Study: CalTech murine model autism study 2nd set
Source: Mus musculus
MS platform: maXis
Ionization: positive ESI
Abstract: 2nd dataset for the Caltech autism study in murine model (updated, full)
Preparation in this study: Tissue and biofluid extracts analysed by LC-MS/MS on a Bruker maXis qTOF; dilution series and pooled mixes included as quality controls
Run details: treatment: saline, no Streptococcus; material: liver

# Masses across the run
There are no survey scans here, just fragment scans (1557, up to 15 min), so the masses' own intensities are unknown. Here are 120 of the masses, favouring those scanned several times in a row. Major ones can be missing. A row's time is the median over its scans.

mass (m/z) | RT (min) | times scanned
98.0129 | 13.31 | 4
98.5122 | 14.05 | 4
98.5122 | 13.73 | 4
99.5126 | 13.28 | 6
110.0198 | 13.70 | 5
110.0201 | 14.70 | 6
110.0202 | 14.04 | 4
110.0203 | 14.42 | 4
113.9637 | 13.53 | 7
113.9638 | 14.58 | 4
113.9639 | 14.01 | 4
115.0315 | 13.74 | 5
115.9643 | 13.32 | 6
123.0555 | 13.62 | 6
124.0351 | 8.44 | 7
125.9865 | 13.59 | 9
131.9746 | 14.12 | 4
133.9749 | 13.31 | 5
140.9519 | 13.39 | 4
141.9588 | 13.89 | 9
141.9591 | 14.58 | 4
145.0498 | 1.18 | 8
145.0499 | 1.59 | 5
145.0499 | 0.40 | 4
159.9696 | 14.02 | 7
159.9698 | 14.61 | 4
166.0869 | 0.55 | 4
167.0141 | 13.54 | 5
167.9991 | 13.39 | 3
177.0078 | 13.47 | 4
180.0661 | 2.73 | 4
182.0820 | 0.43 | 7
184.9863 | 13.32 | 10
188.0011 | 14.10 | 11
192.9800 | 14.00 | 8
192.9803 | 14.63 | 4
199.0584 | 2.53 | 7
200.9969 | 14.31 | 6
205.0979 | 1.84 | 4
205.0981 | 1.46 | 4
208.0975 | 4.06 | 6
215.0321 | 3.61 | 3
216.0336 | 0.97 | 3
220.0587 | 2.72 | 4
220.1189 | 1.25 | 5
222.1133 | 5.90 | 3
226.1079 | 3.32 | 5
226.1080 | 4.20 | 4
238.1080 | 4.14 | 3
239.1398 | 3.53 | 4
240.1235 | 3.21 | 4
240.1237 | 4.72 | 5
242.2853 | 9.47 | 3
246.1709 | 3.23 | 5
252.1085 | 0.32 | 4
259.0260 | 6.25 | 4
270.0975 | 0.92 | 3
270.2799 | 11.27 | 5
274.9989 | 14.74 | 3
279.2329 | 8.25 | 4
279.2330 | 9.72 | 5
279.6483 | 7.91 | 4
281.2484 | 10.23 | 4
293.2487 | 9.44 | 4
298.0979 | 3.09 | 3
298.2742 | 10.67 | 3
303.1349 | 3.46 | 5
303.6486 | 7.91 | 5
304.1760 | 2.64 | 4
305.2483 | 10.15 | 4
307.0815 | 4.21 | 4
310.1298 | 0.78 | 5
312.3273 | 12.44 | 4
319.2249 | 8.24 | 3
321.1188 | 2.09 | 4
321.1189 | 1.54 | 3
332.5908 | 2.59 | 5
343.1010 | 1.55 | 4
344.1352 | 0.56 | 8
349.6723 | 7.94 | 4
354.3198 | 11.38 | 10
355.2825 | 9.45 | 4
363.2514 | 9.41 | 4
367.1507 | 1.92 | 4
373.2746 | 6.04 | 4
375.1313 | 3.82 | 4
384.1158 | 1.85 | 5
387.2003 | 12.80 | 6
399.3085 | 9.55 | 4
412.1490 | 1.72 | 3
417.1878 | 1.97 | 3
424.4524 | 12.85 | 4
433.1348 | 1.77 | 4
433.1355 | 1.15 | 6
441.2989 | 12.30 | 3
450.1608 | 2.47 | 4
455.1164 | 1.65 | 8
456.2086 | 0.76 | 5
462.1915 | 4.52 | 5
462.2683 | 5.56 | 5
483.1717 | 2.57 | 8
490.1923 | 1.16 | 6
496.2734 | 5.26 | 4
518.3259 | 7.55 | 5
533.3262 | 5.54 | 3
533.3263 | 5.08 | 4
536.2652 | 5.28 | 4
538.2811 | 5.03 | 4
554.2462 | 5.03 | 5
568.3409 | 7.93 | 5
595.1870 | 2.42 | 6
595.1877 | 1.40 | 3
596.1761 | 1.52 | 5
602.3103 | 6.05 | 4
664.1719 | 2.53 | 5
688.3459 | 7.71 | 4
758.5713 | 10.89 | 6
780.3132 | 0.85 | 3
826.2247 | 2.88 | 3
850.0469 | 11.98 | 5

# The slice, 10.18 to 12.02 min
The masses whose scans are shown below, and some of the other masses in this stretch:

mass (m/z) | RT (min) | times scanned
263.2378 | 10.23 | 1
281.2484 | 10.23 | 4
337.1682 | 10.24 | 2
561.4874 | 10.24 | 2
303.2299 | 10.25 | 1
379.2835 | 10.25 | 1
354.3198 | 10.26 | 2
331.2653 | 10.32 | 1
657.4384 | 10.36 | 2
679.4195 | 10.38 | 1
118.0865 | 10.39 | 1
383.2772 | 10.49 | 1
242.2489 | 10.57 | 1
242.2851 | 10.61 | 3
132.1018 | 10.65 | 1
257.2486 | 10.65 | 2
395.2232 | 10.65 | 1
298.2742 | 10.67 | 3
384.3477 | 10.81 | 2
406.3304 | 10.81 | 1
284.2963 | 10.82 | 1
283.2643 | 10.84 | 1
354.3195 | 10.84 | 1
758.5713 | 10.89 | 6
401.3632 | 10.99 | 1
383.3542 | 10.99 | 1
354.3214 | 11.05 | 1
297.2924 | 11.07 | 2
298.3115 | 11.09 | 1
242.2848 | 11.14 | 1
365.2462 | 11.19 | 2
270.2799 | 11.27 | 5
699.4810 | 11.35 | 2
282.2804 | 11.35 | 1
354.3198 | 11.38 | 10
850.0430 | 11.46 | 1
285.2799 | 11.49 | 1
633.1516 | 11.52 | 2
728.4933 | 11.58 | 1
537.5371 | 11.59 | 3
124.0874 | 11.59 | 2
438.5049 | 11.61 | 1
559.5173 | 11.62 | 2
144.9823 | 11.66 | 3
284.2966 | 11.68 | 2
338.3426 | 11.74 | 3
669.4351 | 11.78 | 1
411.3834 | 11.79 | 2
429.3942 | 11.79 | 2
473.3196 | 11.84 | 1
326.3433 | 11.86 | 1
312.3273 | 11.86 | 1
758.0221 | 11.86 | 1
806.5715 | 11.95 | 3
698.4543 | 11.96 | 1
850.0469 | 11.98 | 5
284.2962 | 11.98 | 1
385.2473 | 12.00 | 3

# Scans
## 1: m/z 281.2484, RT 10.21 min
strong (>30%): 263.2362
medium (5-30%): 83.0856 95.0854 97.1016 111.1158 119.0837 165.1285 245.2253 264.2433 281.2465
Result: The ion is C18H33O2+. Class: Fatty Acyls. May be an in-source fragment.
Peak formulas, by exact mass: 281.2465 precursor; 263.2362 C18H31O+; 245.2253 C18H29+; 165.1285 C11H17O+; 111.1158 C8H15+; 97.1016 C7H13+; 95.0854 C7H11+; 83.0856 C6H11+

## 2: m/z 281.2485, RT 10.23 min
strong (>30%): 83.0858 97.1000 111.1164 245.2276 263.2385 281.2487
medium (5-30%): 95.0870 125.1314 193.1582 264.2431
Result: The ion is C18H33O2+. Class: Fatty Acyls. May be an in-source fragment.
Peak formulas, by exact mass: 281.2487 precursor; 263.2385 C18H31O+; 245.2276 C18H29+; 193.1582 C13H21O+; 125.1314 C9H17+; 111.1164 C8H15+; 95.0870 C7H11+; 83.0858 C6H11+

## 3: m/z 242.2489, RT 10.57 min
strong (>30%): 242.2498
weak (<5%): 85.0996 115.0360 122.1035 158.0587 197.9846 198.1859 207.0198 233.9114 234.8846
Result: Tentative composition C15H32NO+. This scan alone may not settle the call.

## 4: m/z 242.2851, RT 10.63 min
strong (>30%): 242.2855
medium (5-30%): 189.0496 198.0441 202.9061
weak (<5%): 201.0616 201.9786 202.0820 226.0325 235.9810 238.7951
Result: Tentative composition C16H36N+.

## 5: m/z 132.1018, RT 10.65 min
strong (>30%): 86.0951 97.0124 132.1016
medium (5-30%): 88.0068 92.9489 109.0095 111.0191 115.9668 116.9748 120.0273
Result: The ion is C6H14NO2+. Some main peaks are unassigned, so the spectrum may be mixed.

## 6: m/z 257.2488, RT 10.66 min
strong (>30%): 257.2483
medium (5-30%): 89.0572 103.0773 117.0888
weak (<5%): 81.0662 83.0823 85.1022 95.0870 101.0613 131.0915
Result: The ion is C16H33O2+.

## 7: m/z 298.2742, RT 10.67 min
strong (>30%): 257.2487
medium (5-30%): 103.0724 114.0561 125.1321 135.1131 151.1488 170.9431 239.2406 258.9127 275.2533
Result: The ion is C18H36NO2+.
Peak formulas, by exact mass: 257.2487 C16H33O2+; 151.1488 C11H19+; 125.1321 C9H17+; 114.0561 C5H8NO2+

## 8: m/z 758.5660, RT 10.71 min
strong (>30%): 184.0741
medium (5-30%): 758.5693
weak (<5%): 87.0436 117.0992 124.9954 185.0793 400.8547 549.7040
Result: Fragments are those of a phosphatidylcholine. Mass fits PC 34:2, C42H80NO8P, as [M+H]+. Only the total of carbons and double bonds is known.
Peak formulas, by exact mass: 758.5693 precursor; 184.0741 C5H15NO4P+

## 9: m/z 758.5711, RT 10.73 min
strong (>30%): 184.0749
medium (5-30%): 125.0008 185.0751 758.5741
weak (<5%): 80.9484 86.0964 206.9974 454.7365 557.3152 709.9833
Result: phosphatidylcholine; PC 34:2; C42H80NO8P; [M+H]+.
Peak formulas, by exact mass: 758.5741 precursor; 125.0008 C2H6O4P+

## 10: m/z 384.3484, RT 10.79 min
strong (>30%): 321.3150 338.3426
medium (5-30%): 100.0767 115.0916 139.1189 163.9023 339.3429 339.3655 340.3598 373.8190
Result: The ion is C23H46NO3+.
Peak formulas, by exact mass: 340.3598 C22H46NO+; 338.3426 C22H44NO+; 321.3150 C22H41O+; 100.0767 C5H10NO+

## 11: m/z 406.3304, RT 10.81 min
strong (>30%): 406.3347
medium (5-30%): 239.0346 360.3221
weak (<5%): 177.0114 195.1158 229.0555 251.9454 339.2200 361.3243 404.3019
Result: Tentative composition C25H44NO3+. This scan alone may not settle the call.

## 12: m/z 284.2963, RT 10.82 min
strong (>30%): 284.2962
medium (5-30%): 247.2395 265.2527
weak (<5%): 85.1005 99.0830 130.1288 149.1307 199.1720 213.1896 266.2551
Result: Tentative composition C18H38NO+. This scan alone may not settle the call.

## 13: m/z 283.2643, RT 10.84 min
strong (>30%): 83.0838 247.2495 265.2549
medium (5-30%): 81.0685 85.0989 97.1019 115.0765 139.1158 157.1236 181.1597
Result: The ion is C18H35O2+.

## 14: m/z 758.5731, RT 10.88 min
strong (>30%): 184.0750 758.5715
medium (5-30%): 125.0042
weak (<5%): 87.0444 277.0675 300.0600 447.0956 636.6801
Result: Lipid: PC 34:2 (C42H80NO8P, [M+H]+).

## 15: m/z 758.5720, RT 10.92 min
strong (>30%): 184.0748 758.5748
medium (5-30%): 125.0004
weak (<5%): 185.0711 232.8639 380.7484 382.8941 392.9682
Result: [M+H]+ of PC 34:2, C42H80NO8P (rule-based lipid annotation). Only the total of carbons and double bonds is known.
Peak formulas, by exact mass: 758.5748 precursor; 125.0004 C2H6O4P+

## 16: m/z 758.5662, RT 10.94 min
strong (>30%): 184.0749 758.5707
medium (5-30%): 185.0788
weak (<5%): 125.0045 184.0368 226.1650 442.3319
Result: Level 3: PC 34:2 | C42H80NO8P | [M+H]+.

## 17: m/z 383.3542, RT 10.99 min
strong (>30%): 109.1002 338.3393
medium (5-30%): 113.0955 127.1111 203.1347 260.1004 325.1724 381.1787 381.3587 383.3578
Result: Tentative composition C24H47O3+.
Peak formulas, by exact mass: 127.1111 C8H15O+; 113.0955 C7H13O+; 109.1002 C8H13+

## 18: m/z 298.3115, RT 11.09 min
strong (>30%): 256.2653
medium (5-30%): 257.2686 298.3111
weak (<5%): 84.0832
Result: Likely formula C19H39NO ([M+H]+, ion C19H40NO+).
Peak formulas, by exact mass: 298.3111 precursor; 256.2653 C16H34NO+

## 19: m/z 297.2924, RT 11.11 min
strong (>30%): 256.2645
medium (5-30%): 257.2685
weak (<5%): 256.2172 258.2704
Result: Tentative composition C18H37N2O+.
Peak formulas, by exact mass: 256.2645 C16H34NO+

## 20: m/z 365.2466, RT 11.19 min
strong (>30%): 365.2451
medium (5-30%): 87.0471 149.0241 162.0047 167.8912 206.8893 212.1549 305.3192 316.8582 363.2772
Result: The ion is C23H34NaO2+. Another ion of the same compound would help confirm this.

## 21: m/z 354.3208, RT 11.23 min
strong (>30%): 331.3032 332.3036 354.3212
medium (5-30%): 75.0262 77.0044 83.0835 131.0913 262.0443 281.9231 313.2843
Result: No confident match or formula.

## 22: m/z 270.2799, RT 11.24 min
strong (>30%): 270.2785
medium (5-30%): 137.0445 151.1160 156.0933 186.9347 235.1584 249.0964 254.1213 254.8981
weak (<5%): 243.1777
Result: Tentative composition C17H36NO+. This scan alone may not settle the call.

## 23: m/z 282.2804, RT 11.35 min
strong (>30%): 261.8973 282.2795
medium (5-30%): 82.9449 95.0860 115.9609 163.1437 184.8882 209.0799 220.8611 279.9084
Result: Tentative composition C18H36NO+. This scan alone may not settle the call.

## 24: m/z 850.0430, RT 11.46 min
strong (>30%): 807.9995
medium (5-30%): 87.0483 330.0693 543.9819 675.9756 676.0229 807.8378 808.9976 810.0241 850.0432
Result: Neutral losses: C3H6 to 807.9995.

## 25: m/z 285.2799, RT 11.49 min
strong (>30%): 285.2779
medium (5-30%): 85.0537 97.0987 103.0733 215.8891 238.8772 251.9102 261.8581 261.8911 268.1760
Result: Tentative composition C18H37O2+. This scan alone may not settle the call.

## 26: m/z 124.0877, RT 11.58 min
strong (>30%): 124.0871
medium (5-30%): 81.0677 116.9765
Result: Tentative composition C6H10N3+. This scan alone may not settle the call.

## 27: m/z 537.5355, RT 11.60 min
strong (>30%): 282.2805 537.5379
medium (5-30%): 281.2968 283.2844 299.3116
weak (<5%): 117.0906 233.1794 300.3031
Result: Tentatively N-[2-(hexadecanoylamino)ethyl]hexadecanamide, CCCCCCCCCCCCCCCC(=O)NCCNC(=O)CCCCCCCCCCCCCCC or a related isomer (C34H68N2O2, [M+H]+). Class: Fatty Acyls. This scan alone may not settle the call.
Peak formulas, by exact mass: 537.5379 precursor; 282.2805 C18H36NO+; 281.2968 C18H37N2+; 117.0906 C6H13O2+

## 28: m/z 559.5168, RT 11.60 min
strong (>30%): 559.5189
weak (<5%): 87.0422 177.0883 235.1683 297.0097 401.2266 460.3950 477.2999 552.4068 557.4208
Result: Appears at about the same time as scan 27, and together they fit one molecule, C34H68N2O2, as [M+H]+ there and [M+Na]+ here. So this ion is probably C34H68N2NaO2+.

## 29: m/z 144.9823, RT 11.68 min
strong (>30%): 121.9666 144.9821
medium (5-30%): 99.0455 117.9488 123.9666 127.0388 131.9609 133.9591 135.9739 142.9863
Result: Reads as inorganic or metal-containing ion.

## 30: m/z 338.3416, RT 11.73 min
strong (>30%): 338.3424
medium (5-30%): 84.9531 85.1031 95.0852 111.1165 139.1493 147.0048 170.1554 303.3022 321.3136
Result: Likely formula C22H43NO ([M+H]+, ion C22H44NO+).

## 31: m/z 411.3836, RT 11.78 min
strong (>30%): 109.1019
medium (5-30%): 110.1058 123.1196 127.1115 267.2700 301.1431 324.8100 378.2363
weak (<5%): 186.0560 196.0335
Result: Tentative composition C26H51O3+. This scan alone may not settle the call.
Possible structures for C26H50O3 [M+H]+ (probability): 4-(oxolan-2-yl)butan-2-yl octadecanoate, CCCCCCCCCCCCCCCCCC(=O)OC(C)CCC1CCCO1, p=4%; octanoyl octadecanoate, CCCCCCCCCCCCCCCCCC(=O)OC(=O)CCCCCCC, p=3%; 6-(oxiran-2-yl)hexyl octadecanoate, CCCCCCCCCCCCCCCCCC(=O)OCCCCCCC1CO1, p=3%; other, p=90%
Peak formulas, by exact mass: 267.2700 C18H35O+; 127.1115 C8H15O+; 109.1019 C8H13+

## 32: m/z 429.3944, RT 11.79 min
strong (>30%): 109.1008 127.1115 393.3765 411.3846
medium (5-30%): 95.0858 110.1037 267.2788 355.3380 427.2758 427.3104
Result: Tentative composition C26H53O4+. This scan alone may not settle the call.
Peak formulas, by exact mass: 411.3846 C26H51O3+; 393.3765 C26H49O2+; 127.1115 C8H15O+; 109.1008 C8H13+; 95.0858 C7H11+

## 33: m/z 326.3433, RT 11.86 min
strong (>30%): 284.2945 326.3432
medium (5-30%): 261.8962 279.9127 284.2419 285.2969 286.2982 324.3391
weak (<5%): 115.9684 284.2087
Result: Tentative composition C21H44NO+. This scan alone may not settle the call.

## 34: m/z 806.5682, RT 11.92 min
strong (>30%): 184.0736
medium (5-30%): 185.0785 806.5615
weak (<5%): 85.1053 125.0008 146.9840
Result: Likely formula C46H80NO8P ([M+H]+, ion C46H81NO8P+). Class: Glycerophospholipids. This scan alone may not settle the call.
Peak formulas, by exact mass: 806.5615 precursor; 184.0736 C5H15NO4P+

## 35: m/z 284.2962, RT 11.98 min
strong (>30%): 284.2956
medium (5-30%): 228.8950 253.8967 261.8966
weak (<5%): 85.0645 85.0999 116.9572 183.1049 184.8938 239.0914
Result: Tentative composition C18H38NO+.

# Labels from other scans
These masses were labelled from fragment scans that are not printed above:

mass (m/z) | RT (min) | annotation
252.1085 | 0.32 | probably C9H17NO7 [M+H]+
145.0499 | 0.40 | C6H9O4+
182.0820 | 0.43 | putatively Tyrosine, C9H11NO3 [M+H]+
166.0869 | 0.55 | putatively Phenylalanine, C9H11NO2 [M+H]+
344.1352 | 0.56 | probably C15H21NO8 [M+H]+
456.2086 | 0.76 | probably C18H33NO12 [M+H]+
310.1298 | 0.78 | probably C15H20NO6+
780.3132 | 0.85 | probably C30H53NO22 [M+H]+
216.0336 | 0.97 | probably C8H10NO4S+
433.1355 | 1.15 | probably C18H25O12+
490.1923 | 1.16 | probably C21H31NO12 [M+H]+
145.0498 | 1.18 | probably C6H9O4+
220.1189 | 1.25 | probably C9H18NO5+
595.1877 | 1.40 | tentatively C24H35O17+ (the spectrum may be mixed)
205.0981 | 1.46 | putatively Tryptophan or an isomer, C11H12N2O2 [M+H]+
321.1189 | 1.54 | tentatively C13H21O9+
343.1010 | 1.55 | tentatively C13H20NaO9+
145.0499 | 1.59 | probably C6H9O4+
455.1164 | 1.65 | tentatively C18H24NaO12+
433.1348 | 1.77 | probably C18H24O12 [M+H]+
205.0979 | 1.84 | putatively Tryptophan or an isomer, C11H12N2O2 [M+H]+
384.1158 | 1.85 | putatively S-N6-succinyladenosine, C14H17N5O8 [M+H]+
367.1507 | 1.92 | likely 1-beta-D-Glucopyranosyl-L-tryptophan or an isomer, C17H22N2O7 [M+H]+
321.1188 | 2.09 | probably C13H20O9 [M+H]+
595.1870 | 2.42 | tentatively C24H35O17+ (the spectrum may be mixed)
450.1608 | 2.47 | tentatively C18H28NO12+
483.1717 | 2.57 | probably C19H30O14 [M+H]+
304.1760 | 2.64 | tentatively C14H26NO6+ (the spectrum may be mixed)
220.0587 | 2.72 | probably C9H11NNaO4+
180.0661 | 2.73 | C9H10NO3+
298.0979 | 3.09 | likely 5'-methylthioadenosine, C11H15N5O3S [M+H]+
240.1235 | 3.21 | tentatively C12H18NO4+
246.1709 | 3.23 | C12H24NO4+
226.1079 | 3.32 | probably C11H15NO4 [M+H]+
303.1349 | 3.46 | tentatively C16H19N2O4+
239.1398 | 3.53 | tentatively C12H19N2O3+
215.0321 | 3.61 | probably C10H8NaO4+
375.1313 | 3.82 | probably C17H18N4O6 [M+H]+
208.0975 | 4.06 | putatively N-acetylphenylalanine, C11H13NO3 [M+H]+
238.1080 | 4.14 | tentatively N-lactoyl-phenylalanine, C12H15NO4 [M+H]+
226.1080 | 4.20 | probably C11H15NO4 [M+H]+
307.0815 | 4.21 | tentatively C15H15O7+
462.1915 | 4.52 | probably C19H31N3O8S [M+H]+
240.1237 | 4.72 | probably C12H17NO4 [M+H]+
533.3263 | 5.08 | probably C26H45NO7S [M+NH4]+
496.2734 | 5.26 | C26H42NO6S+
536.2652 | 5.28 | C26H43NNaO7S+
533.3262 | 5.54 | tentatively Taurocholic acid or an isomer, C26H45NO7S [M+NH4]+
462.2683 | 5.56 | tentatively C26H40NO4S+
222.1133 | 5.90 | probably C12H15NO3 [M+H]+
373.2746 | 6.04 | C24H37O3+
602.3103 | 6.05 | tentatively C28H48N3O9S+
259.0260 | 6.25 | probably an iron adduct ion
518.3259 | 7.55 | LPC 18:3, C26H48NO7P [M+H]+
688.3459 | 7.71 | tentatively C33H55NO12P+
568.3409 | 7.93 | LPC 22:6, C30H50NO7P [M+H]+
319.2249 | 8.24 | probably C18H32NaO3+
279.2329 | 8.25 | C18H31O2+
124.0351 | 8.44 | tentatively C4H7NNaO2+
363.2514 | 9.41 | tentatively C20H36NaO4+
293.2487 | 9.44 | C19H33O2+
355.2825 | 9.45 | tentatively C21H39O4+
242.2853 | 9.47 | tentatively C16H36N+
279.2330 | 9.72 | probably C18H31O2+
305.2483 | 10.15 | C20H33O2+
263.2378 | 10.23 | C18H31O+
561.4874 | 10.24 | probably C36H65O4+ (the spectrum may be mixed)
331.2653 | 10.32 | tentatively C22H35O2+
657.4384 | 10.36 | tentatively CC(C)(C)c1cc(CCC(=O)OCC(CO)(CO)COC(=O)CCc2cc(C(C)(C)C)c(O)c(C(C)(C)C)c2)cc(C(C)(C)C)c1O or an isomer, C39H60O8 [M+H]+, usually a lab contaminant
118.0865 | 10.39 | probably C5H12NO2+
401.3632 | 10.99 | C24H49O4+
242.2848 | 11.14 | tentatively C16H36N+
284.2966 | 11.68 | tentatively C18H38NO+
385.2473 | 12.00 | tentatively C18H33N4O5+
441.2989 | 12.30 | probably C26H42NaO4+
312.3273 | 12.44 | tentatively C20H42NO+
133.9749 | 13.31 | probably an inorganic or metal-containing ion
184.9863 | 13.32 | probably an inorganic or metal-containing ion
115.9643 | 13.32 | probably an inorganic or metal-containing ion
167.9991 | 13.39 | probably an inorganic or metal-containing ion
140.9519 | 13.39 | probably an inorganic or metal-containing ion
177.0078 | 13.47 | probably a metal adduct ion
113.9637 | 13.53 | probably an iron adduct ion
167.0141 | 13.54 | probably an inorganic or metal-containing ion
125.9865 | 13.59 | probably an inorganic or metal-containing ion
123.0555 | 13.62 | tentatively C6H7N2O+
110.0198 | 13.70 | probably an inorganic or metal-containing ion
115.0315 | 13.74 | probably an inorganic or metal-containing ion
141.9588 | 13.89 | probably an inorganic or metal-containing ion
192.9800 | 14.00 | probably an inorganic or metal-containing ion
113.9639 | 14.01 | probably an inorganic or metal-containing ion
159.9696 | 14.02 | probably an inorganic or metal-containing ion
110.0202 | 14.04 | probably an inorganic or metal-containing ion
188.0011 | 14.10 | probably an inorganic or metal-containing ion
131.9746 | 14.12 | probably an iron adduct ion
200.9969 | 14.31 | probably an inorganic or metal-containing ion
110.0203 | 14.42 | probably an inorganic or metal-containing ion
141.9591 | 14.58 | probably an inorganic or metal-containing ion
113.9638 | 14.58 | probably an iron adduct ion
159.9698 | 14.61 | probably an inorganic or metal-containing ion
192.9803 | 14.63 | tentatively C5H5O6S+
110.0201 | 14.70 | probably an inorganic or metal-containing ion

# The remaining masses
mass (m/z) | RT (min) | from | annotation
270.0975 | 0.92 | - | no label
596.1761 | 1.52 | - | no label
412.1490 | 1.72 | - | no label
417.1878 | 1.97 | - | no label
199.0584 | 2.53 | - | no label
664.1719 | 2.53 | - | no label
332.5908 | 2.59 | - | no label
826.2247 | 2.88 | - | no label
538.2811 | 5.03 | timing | probably [M+Na]+ of the molecule that gives 533.3263 (C26H45NO7S)
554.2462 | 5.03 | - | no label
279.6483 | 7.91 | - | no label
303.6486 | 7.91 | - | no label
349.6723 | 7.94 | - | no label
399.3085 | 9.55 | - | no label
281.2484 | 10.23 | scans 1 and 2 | C18H33O2+
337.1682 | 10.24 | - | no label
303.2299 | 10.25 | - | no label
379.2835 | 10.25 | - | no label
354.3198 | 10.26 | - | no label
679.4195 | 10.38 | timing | probably [M+Na]+ of the molecule that gives 657.4384 (C39H60O8), usually a lab contaminant
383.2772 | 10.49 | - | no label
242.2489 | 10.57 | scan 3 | tentatively C15H32NO+
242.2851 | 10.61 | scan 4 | tentatively C16H36N+
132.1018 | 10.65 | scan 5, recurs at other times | probably C6H14NO2+ (the spectrum may be mixed) (perhaps background, or a peak's tail)
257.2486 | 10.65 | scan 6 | probably C16H33O2+
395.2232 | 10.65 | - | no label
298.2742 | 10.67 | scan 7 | C18H36NO2+
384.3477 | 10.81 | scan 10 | C23H46NO3+
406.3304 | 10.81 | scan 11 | tentatively C25H44NO3+
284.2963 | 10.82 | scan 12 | tentatively C18H38NO+
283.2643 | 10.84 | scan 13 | probably C18H35O2+
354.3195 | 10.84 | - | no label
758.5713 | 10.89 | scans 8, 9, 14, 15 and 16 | PC 34:2, C42H80NO8P [M+H]+
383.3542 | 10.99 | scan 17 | tentatively C24H47O3+
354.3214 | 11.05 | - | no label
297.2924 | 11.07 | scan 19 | tentatively C18H37N2O+
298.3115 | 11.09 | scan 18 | probably C19H39NO [M+H]+
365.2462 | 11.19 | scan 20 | probably C23H34NaO2+
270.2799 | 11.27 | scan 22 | tentatively C17H36NO+
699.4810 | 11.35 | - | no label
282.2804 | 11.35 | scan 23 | tentatively C18H36NO+
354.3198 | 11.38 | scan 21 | no label
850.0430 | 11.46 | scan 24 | no label
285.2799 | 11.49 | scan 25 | tentatively C18H37O2+
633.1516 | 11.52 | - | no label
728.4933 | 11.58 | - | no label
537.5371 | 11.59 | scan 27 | tentatively N-[2-(hexadecanoylamino)ethyl]hexadecanamide or an isomer, C34H68N2O2 [M+H]+, usually a lab contaminant
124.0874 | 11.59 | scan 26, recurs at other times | tentatively C6H10N3+ (perhaps background, or a peak's tail)
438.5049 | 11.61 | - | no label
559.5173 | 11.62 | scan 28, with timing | probably [M+Na]+ of the molecule that gives 537.5371 (tentatively N-[2-(hexadecanoylamino)ethyl]hexadecanamide or an isomer), usually a lab contaminant
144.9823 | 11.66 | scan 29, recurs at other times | probably an inorganic or metal-containing ion (perhaps background, or a peak's tail)
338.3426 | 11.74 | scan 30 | probably C22H43NO [M+H]+
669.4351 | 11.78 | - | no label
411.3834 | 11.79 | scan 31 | tentatively C26H51O3+
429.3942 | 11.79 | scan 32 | tentatively C26H53O4+
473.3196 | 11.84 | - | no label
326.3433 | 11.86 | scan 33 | tentatively C21H44NO+
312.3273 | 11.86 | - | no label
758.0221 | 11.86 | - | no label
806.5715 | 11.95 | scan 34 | probably C46H80NO8P [M+H]+
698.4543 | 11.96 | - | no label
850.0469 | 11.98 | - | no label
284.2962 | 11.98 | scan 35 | tentatively C18H38NO+
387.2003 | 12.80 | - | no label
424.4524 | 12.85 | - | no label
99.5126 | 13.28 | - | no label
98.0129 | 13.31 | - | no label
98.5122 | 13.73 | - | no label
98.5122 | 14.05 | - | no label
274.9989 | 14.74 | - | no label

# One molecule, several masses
- At 5.08 min, 2 masses probably come from one molecule, C26H45NO7S: 533.3263 [M+NH4]+ and 538.2811 [M+Na]+.
- At 10.36 min, 2 masses probably come from one molecule, tentatively CC(C)(C)c1cc(CCC(=O)OCC(CO)(CO)COC(=O)CCc2cc(C(C)(C)C)c(O)c(C(C)(C)C)c2)cc(C(C)(C)C)c1O or an isomer (C39H60O8), usually a lab contaminant: 657.4384 [M+H]+ and 679.4195 [M+Na]+.
- At 11.59 min, 2 masses probably come from one molecule, tentatively N-[2-(hexadecanoylamino)ethyl]hexadecanamide or an isomer (C34H68N2O2), usually a lab contaminant: 537.5371 [M+H]+ and 559.5173 [M+Na]+.